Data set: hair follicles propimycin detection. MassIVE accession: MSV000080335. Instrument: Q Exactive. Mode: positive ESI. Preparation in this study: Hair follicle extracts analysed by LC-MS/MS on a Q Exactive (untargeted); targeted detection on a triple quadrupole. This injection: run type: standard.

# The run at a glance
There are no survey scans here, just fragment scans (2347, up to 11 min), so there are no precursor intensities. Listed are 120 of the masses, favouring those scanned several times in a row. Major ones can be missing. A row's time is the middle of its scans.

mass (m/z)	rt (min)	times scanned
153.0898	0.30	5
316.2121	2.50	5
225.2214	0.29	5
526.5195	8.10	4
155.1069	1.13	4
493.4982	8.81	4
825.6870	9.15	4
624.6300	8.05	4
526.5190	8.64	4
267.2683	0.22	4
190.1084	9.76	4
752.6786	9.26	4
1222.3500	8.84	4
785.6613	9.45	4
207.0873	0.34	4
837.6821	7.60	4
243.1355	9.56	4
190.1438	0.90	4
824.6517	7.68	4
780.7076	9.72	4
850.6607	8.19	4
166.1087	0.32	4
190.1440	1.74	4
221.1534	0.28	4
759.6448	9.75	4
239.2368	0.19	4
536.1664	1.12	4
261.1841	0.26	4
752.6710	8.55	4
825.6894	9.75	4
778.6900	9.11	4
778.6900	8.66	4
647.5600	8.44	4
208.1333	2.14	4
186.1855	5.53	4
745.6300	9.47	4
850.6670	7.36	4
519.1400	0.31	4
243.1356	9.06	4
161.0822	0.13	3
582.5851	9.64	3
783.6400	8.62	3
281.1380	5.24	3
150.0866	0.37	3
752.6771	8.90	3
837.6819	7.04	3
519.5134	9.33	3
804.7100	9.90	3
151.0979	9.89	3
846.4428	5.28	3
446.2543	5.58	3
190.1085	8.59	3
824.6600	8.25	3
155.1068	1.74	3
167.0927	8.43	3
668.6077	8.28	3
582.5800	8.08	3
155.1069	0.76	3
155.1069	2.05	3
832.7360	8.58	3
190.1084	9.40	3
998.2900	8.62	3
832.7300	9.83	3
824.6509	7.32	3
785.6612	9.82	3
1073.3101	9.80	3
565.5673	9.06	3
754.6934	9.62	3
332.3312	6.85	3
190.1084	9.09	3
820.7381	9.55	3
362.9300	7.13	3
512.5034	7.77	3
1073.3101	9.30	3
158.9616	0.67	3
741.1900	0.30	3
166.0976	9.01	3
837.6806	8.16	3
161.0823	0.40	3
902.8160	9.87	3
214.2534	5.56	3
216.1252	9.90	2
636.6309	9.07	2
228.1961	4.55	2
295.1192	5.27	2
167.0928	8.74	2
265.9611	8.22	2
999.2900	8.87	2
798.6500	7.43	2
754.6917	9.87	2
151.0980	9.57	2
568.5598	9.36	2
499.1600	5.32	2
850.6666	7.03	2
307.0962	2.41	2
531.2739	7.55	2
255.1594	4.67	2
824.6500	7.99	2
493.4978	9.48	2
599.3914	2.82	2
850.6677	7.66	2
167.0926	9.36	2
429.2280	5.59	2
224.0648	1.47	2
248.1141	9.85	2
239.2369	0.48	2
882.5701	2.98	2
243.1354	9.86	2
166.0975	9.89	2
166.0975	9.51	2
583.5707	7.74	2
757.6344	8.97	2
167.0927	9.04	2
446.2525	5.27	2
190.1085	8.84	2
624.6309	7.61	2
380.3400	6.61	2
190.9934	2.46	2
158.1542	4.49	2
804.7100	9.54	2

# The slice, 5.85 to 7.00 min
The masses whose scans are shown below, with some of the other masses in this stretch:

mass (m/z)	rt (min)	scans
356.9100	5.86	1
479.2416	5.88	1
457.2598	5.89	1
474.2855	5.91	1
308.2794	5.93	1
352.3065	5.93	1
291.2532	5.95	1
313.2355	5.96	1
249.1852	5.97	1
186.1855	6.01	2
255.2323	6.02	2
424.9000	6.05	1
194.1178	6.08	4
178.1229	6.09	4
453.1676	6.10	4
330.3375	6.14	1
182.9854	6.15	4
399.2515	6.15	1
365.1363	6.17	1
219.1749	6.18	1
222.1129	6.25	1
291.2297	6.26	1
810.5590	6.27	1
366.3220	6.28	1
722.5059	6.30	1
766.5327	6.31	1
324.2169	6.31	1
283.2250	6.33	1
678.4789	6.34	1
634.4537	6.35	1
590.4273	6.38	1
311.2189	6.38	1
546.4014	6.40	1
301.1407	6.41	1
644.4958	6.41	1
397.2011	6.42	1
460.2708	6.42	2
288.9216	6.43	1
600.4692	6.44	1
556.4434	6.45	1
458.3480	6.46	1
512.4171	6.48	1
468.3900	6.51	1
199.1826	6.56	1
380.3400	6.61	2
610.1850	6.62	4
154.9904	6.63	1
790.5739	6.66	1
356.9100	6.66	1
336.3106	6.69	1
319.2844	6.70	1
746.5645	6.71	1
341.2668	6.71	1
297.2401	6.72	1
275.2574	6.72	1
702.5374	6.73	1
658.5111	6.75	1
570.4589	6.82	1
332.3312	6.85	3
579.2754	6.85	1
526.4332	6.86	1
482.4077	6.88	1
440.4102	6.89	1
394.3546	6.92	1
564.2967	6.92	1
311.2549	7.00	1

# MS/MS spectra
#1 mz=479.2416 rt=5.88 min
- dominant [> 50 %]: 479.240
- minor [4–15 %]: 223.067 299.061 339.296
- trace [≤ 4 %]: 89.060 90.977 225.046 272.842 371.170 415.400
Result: Best ion formula, uncertain: C27H36NaO6+. This ion alone may not settle the call.

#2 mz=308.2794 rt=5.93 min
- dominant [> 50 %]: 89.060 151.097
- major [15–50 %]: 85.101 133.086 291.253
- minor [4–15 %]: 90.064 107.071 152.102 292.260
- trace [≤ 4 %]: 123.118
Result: Tentatively 2-[2-(2-decoxyethoxy)ethoxy]ethanol, CCCCCCCCCCOCCOCCOCCO or a related isomer (C16H34O4, [M+NH4]+).
Peak formulas, by exact mass: 291.253 C16H35O4+ | 151.097 C6H15O4+ | 107.071 C4H11O3+ | 85.101 C6H13+

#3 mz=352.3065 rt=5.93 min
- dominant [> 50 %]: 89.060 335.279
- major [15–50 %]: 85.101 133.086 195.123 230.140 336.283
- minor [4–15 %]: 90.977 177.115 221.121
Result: Ion C18H42NO5+, likely [M+NH4]+ of C18H38O5; structure open.
Peak formulas, by exact mass: 335.279 C18H39O5+ | 195.123 C8H19O5+ | 85.101 C6H13+
Possible structures for C18H38O5 [M+NH4]+ (probability): 2-[2-[2-(2-decoxyethoxy)ethoxy]ethoxy]ethanol, CCCCCCCCCCOCCOCCOCCOCCO 0.37 | 2-[2-[2-[2-(8-methylnonoxy)ethoxy]ethoxy]ethoxy]ethanol, CC(C)CCCCCCCOCCOCCOCCOCCO 0.05 | something else 0.58

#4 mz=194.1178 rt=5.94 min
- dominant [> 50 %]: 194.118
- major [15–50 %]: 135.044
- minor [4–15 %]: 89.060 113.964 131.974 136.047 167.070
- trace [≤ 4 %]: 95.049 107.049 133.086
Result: The ion is C11H16NO2+.
Peak formulas, by exact mass: 194.118 precursor | 135.044 C8H7O2+ | 107.049 C7H7O+ | 95.049 C6H7O+

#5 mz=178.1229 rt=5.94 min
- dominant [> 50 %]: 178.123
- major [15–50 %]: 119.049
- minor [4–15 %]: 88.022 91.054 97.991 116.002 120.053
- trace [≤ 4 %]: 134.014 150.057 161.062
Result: The ion is C11H16NO+.
Peak formulas, by exact mass: 178.123 precursor | 119.049 C8H7O+ | 91.054 C7H7+

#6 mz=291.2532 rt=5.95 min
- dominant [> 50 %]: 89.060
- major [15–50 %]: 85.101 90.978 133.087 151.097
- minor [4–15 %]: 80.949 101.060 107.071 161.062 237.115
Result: Elutes with scan 2, and the two masses fit one molecule, C16H34O4, as [M+NH4]+ there and [M+H]+ here. That would make the ion C16H35O4+.
Peak formulas, by exact mass: 151.097 C6H15O4+ | 107.071 C4H11O3+ | 101.060 C5H9O2+ | 85.101 C6H13+

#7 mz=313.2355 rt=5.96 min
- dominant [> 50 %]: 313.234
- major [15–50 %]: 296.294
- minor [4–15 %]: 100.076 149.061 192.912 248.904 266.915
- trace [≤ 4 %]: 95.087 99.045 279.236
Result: Elutes with scan 2, and the two masses fit one molecule, C16H34O4, as [M+NH4]+ there and [M+Na]+ here. So this ion is probably C16H34NaO4+.

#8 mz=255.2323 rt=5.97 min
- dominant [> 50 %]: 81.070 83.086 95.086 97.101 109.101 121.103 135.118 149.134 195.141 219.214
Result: The ion is C16H31O2+. Class: Fatty Acyls.
Peak formulas, by exact mass: 121.103 C9H13+ | 109.101 C8H13+ | 97.101 C7H13+ | 95.086 C7H11+ | 83.086 C6H11+ | 81.070 C6H9+

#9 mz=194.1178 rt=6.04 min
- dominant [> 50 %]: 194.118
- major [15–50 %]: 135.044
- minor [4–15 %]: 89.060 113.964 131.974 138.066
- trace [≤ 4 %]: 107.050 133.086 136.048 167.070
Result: The ion is C11H16NO2+.
Peak formulas, by exact mass: 194.118 precursor | 135.044 C8H7O2+ | 107.050 C7H7O+

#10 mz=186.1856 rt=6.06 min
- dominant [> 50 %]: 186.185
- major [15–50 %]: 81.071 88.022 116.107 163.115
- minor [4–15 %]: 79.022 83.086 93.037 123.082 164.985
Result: Ion C11H24NO+, likely [M+H]+ of C11H23NO; structure open.

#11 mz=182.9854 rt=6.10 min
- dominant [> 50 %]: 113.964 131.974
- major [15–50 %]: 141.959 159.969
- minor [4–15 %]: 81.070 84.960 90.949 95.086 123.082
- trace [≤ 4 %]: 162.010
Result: Likely inorganic or metal-containing ion.

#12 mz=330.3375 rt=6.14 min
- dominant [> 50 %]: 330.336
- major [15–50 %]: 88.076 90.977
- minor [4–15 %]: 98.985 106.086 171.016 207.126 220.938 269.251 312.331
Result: Best ion formula, uncertain: C20H44NO2+. A better scan would help confirm this.

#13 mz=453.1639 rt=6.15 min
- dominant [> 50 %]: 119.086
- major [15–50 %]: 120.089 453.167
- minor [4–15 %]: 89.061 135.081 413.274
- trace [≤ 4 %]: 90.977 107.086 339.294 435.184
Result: Low-mass fragments fit 119.086 C9H11+, 89.061 C4H9O2+. Candidate ion formulas, none certain: C24H25N2O7+, score 0.11. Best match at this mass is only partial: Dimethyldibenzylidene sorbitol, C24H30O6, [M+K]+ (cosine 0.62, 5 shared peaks).

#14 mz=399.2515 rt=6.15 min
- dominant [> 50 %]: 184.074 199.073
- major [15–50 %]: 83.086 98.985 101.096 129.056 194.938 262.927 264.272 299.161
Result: Low-mass fragments fit 83.086 C6H11+. Candidate ion formulas, none certain: C18H40O7P+, score 0.30.

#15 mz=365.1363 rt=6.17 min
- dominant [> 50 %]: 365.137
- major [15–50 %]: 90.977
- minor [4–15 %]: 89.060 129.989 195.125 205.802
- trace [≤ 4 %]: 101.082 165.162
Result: Best ion formula, uncertain: C20H22NaO5+. A better scan would help confirm this.

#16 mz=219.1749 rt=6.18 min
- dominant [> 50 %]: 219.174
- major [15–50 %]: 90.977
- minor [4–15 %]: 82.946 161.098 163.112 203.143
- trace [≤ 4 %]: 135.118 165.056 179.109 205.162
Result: Best ion formula, uncertain: C15H23O+.

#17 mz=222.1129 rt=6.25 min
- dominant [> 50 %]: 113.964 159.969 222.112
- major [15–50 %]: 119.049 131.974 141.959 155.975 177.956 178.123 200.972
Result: Best ion formula, uncertain: C12H16NO3+. This spectrum alone may not be enough to confirm it. Much of the strong signal is not assigned to this ion.

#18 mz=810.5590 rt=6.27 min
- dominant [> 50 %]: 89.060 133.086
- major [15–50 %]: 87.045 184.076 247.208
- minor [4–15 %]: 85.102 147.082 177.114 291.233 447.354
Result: The ion is C41H80NO14+. Class: Phenol ethers.
Peak formulas, by exact mass: 291.233 C19H31O2+ | 247.208 C17H27O+ | 184.076 C12H10NO+ | 177.114 C8H17O4+ | 147.082 C10H11O+ | 133.086 C6H13O3+ | 89.060 C4H9O2+ | 87.045 C4H7O2+ | 85.102 C6H13+

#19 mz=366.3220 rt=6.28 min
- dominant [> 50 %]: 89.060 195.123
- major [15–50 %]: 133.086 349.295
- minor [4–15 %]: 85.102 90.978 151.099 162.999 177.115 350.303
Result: Ion C19H44NO5+, likely [M+NH4]+ of C19H40O5; structure open. Class: Organooxygen compounds.
Peak formulas, by exact mass: 349.295 C19H41O5+ | 195.123 C8H19O5+ | 85.102 C6H13+
Possible structures for C19H40O5 [M+NH4]+ (probability): 2-[2-[2-(2-undecoxyethoxy)ethoxy]ethoxy]ethanol, CCCCCCCCCCCOCCOCCOCCOCCO 0.49 | something else 0.51

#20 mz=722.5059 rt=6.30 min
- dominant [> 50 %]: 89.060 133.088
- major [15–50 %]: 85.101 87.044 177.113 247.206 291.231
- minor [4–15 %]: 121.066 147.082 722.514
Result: The ion is C37H72NO12+. Class: Phenol ethers.
Peak formulas, by exact mass: 291.231 C19H31O2+ | 247.206 C17H27O+ | 177.113 C8H17O4+ | 121.066 C8H9O+ | 89.060 C4H9O2+ | 87.044 C4H7O2+ | 85.101 C6H13+

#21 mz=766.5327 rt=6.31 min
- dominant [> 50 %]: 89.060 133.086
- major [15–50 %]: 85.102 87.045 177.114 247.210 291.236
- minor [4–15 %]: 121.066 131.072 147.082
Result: The ion is C39H76NO13+.
Peak formulas, by exact mass: 133.086 C6H13O3+ | 131.072 C6H11O3+ | 121.066 C8H9O+ | 89.060 C4H9O2+ | 87.045 C4H7O2+ | 85.102 C6H13+

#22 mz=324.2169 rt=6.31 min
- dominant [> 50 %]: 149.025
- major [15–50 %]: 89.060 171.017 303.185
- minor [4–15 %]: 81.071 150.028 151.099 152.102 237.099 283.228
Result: Best ion formula, uncertain: C18H30NO4+.

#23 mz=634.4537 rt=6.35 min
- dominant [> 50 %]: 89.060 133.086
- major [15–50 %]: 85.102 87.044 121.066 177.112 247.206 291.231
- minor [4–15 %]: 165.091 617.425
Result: Level 2: Nonoxynol-9 | C33H60O10 | [M+NH4]+ | CCCCCCCCCc1ccc(OCCOCCOCCOCCOCCOCCOCCOCCOCCO)cc1.
Peak formulas, by exact mass: 617.425 C33H61O10+ | 291.231 C19H31O2+ | 247.206 C17H27O+ | 177.112 C8H17O4+ | 165.091 C10H13O2+ | 133.086 C6H13O3+ | 121.066 C8H9O+ | 89.060 C4H9O2+ | 87.044 C4H7O2+ | 85.102 C6H13+

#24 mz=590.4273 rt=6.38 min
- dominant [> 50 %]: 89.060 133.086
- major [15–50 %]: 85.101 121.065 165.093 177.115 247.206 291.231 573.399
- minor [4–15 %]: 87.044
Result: The ion is C31H60NO9+. Class: Phenol ethers.
Peak formulas, by exact mass: 573.399 C31H57O9+ | 291.231 C19H31O2+ | 247.206 C17H27O+ | 121.065 C8H9O+ | 87.044 C4H7O2+ | 85.101 C6H13+

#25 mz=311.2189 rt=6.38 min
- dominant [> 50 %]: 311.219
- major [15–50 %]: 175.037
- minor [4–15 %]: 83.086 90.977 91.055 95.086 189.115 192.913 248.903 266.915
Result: Low-mass fragments fit 95.086 C7H11+, 91.055 C7H7+, 83.086 C6H11+.

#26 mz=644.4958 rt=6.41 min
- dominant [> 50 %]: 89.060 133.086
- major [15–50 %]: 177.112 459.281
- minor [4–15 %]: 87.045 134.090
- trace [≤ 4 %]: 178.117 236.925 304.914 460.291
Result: Ion C32H70NO11+, likely [M+NH4]+ of C32H66O11; structure open. Class: Organooxygen compounds.
Peak formulas, by exact mass: 459.281 C20H43O11+ | 177.112 C8H17O4+ | 133.086 C6H13O3+ | 89.060 C4H9O2+ | 87.045 C4H7O2+
Possible structures for C32H66O11 [M+NH4]+ (probability): CCCCCCCCCCCCOCCOCCOCCOCCOCCOCCOCCOCCOCCOCCO 0.37 | CC(C)CC(C)CC(CC(C)C)OCCOCCOCCOCCOCCOCCOCCOCCOCCOCCO 0.06 | CCCCCCCCCCC(C)OCCOCCOCCOCCOCCOCCOCCOCCOCCOCCO (in silico) 0.04 | something else 0.53

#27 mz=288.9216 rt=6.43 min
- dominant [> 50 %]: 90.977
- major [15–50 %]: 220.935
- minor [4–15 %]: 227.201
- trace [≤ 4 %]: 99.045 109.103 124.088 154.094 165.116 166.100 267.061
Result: Likely inorganic or metal-containing ion.

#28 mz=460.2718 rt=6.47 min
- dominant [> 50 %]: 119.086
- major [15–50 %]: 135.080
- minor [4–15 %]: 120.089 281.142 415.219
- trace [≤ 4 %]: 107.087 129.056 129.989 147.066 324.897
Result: Low-mass fragments fit 119.086 C9H11+. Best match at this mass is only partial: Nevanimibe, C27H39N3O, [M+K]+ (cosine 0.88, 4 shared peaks).

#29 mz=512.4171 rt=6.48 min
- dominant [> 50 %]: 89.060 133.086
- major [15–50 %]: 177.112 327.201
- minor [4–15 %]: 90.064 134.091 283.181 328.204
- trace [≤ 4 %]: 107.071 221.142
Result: Ion C26H58NO8+, likely [M+NH4]+ of C26H54O8; structure open. Class: Organooxygen compounds.
Peak formulas, by exact mass: 327.201 C14H31O8+ | 177.112 C8H17O4+ | 133.086 C6H13O3+ | 89.060 C4H9O2+

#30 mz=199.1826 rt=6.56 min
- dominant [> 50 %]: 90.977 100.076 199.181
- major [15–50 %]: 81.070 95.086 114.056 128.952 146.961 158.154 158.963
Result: Low-mass fragments fit 95.086 C7H11+, 81.070 C6H9+.

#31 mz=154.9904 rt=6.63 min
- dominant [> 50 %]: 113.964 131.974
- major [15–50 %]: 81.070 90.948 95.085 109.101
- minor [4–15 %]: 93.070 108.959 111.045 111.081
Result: Likely iron adduct ion: FeC4H7N2O+.

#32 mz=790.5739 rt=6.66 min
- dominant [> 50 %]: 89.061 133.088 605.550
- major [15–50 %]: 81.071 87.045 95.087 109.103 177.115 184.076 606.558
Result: Low-mass fragments fit 95.087 C7H11+, 89.061 C4H9O2+, 87.045 C4H7O2+, 81.071 C6H9+.

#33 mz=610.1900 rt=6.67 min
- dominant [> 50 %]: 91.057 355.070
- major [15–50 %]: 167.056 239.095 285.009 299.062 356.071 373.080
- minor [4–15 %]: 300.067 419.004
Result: Likely siloxane background ion.

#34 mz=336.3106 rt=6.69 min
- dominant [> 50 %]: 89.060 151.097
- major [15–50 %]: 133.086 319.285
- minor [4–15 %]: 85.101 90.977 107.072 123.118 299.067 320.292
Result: Triethylene Glycol Monododecyl Ether, CCCCCCCCCCCCOCCOCCOCCO or a close isomer (C18H38O4, [M+NH4]+). Class: Organooxygen compounds.
Peak formulas, by exact mass: 319.285 C18H39O4+ | 151.097 C6H15O4+ | 123.118 C9H15+ | 107.072 C4H11O3+ | 85.101 C6H13+
Possible structures for C18H38O4 [M+NH4]+ (probability): Triethylene Glycol Monododecyl Ether, CCCCCCCCCCCCOCCOCCOCCO 0.35 | 2-[2-[2-(10-methylundecoxy)ethoxy]ethoxy]ethanol, CC(C)CCCCCCCCCOCCOCCOCCO 0.06 | 2-[2-[2-(3-methylundecoxy)ethoxy]ethoxy]ethanol, CCCCCCCCC(C)CCOCCOCCOCCO 0.05 | 2-[2-[2-(9-methylundecoxy)ethoxy]ethoxy]ethanol, CCC(C)CCCCCCCCOCCOCCOCCO 0.04 | 2-[2-[2-(5-methylundecoxy)ethoxy]ethoxy]ethanol, CCCCCCC(C)CCCCOCCOCCOCCO 0.03 | something else 0.47

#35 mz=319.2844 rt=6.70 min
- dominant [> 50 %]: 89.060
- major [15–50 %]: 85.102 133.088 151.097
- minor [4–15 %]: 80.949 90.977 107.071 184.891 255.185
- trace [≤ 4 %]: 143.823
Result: Appears at about the same time as scan 34, and together they fit one molecule, C18H38O4, as [M+NH4]+ there and [M+H]+ here. [M+H]+ of C18H38O4; probably Triethylene Glycol Monododecyl Ether, CCCCCCCCCCCCOCCOCCOCCO or a near isomer. Class: Organooxygen compounds.
Peak formulas, by exact mass: 151.097 C6H15O4+ | 107.071 C4H11O3+ | 85.102 C6H13+

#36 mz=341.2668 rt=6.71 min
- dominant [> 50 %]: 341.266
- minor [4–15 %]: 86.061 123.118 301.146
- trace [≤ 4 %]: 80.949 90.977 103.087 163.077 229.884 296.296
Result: Elutes with scan 34, and the two masses fit one molecule, C18H38O4, as [M+NH4]+ there and [M+Na]+ here. The ion is then C18H38NaO4+.

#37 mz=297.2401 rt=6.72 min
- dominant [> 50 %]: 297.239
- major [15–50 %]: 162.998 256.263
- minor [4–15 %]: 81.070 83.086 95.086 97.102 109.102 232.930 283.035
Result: Low-mass fragments fit 97.102 C7H13+, 95.086 C7H11+, 83.086 C6H11+, 81.070 C6H9+.

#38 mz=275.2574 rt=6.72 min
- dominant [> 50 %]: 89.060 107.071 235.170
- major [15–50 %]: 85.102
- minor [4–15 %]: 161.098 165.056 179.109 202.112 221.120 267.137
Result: Best ion formula, uncertain: C16H35O3+. This ion alone may not settle the call.
Peak formulas, by exact mass: 107.071 C4H11O3+ | 85.102 C6H13+

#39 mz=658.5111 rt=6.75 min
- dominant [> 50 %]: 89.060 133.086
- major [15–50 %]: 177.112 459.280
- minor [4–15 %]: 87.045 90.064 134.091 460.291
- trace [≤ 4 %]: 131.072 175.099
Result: Ion C33H72NO11+, likely [M+NH4]+ of C33H68O11; structure open. Class: Organooxygen compounds.
Peak formulas, by exact mass: 459.280 C20H43O11+ | 177.112 C8H17O4+ | 133.086 C6H13O3+ | 89.060 C4H9O2+ | 87.045 C4H7O2+
Possible structures for C33H68O11 [M+NH4]+ (probability): C13-Alcohol-10-ethoxylate, CCCCCCCCCCCCCOCCOCCOCCOCCOCCOCCOCCOCCOCCOCCO 0.23 | CCCCCCCCCCCC(C)OCCOCCOCCOCCOCCOCCOCCOCCOCCOCCO 0.20 | CC(C)CCCCCCCCCCOCCOCCOCCOCCOCCOCCOCCOCCOCCOCCO 0.05 | something else 0.52

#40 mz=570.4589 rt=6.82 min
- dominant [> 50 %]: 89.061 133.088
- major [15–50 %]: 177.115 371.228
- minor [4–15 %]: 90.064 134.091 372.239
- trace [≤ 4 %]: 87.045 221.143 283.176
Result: The ion is C29H64NO9+. Class: Organooxygen compounds.
Peak formulas, by exact mass: 371.228 C16H35O9+ | 89.061 C4H9O2+

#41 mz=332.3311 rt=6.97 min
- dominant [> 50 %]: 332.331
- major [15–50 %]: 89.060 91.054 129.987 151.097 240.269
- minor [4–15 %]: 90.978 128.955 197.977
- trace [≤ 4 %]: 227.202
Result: Best ion formula, uncertain: C23H42N+. A better scan would help confirm this.

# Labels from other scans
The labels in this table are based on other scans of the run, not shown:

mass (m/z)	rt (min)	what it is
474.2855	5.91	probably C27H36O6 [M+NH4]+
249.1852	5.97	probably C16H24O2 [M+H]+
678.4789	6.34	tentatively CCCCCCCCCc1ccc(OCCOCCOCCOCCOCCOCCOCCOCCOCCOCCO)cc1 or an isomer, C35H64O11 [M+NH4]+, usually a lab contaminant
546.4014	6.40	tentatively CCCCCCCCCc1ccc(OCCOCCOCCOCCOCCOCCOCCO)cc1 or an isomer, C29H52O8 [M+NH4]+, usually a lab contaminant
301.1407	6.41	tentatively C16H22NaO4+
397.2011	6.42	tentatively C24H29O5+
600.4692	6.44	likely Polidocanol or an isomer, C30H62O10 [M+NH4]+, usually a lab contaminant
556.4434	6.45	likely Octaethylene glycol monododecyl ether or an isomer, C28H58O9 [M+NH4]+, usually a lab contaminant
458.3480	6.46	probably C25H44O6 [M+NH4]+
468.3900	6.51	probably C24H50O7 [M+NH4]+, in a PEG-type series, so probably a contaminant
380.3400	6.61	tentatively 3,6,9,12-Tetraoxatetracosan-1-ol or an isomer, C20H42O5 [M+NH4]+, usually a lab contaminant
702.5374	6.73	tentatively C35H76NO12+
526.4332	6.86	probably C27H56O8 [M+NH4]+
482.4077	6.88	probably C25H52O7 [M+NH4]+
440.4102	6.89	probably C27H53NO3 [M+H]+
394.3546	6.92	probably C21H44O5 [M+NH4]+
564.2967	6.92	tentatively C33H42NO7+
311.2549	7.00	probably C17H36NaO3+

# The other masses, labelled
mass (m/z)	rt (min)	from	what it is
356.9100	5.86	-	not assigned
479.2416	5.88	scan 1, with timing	probably [M+Na]+ of the molecule that gives 474.2855 (C27H36O6)
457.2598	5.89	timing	probably [M+H]+ of the molecule that gives 474.2855 (C27H36O6)
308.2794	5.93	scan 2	tentatively 2-[2-(2-decoxyethoxy)ethoxy]ethanol or an isomer, C16H34O4 [M+NH4]+, usually a lab contaminant
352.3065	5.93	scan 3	probably C18H38O5 [M+NH4]+
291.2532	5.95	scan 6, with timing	probably [M+H]+ of the molecule that gives 308.2794 (tentatively 2-[2-(2-decoxyethoxy)ethoxy]ethanol or an isomer), usually a lab contaminant
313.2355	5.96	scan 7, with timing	probably [M+Na]+ of the molecule that gives 308.2794 (tentatively 2-[2-(2-decoxyethoxy)ethoxy]ethanol or an isomer), usually a lab contaminant
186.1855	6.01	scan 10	probably C11H23NO [M+H]+
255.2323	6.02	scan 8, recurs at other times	C16H31O2+ (perhaps background, or a peak's tail)
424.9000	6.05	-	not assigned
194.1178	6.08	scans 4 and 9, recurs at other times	C11H16NO2+ (perhaps background, or a peak's tail)
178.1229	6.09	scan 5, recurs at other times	C11H16NO+ (perhaps background, or a peak's tail)
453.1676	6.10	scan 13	not assigned
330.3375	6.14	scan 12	tentatively C20H44NO2+
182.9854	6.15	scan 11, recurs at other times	probably an inorganic or metal-containing ion (perhaps background, or a peak's tail)
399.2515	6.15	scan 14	not assigned
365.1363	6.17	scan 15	tentatively C20H22NaO5+
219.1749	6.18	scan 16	tentatively C15H23O+
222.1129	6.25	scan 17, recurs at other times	tentatively C12H16NO3+ (the spectrum may be mixed) (perhaps background, or a peak's tail)
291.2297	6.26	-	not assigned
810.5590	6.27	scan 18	C41H80NO14+, in a PEG-type series, so probably a contaminant
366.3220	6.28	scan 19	probably C19H40O5 [M+NH4]+
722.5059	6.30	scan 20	C37H72NO12+, in a PEG-type series, so probably a contaminant
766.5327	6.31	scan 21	C39H76NO13+, in a PEG-type series, so probably a contaminant
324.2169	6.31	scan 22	tentatively C18H30NO4+
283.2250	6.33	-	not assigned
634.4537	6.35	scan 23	putatively Nonoxynol-9, C33H60O10 [M+NH4]+, usually a lab contaminant
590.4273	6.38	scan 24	C31H60NO9+, in a PEG-type series, so probably a contaminant
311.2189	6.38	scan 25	not assigned
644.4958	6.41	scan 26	probably C32H66O11 [M+NH4]+, in a PEG-type series, so probably a contaminant
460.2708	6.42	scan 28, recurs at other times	not assigned (perhaps background, or a peak's tail)
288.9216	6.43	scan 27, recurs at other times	probably an inorganic or metal-containing ion (perhaps background, or a peak's tail)
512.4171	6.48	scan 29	probably C26H54O8 [M+NH4]+, in a PEG-type series, so probably a contaminant
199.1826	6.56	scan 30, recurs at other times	not assigned (perhaps background, or a peak's tail)
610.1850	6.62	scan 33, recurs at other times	probably a siloxane background ion (perhaps background, or a peak's tail)
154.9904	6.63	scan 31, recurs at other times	probably an iron adduct ion (perhaps background, or a peak's tail)
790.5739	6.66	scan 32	not assigned
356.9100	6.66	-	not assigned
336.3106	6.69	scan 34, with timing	probably [M+NH4]+ of the molecule that gives 319.2844 (likely Triethylene Glycol Monododecyl Ether or an isomer), usually a lab contaminant
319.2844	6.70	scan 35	likely Triethylene Glycol Monododecyl Ether or an isomer, C18H38O4 [M+H]+, usually a lab contaminant
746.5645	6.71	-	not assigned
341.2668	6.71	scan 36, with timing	probably [M+Na]+ of the molecule that gives 319.2844 (likely Triethylene Glycol Monododecyl Ether or an isomer), usually a lab contaminant
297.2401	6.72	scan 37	not assigned
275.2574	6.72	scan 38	tentatively C16H35O3+
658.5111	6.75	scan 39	probably C33H68O11 [M+NH4]+
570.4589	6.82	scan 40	C29H64NO9+
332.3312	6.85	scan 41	tentatively C23H42N+
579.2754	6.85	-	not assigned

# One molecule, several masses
- At 5.91 min, 3 masses probably come from one molecule, C27H36O6: 474.2855 [M+NH4]+, 457.2598 [M+H]+ and 479.2416 [M+Na]+.
- At 5.93 min, 3 masses probably come from one molecule, tentatively 2-[2-(2-decoxyethoxy)ethoxy]ethanol or an isomer (C16H34O4), usually a lab contaminant: 308.2794 [M+NH4]+, 291.2532 [M+H]+ and 313.2355 [M+Na]+.
- At 6.70 min, 3 masses probably come from one molecule, likely Triethylene Glycol Monododecyl Ether or an isomer (C18H38O4), usually a lab contaminant: 319.2844 [M+H]+, 341.2668 [M+Na]+ and 336.3106 [M+NH4]+.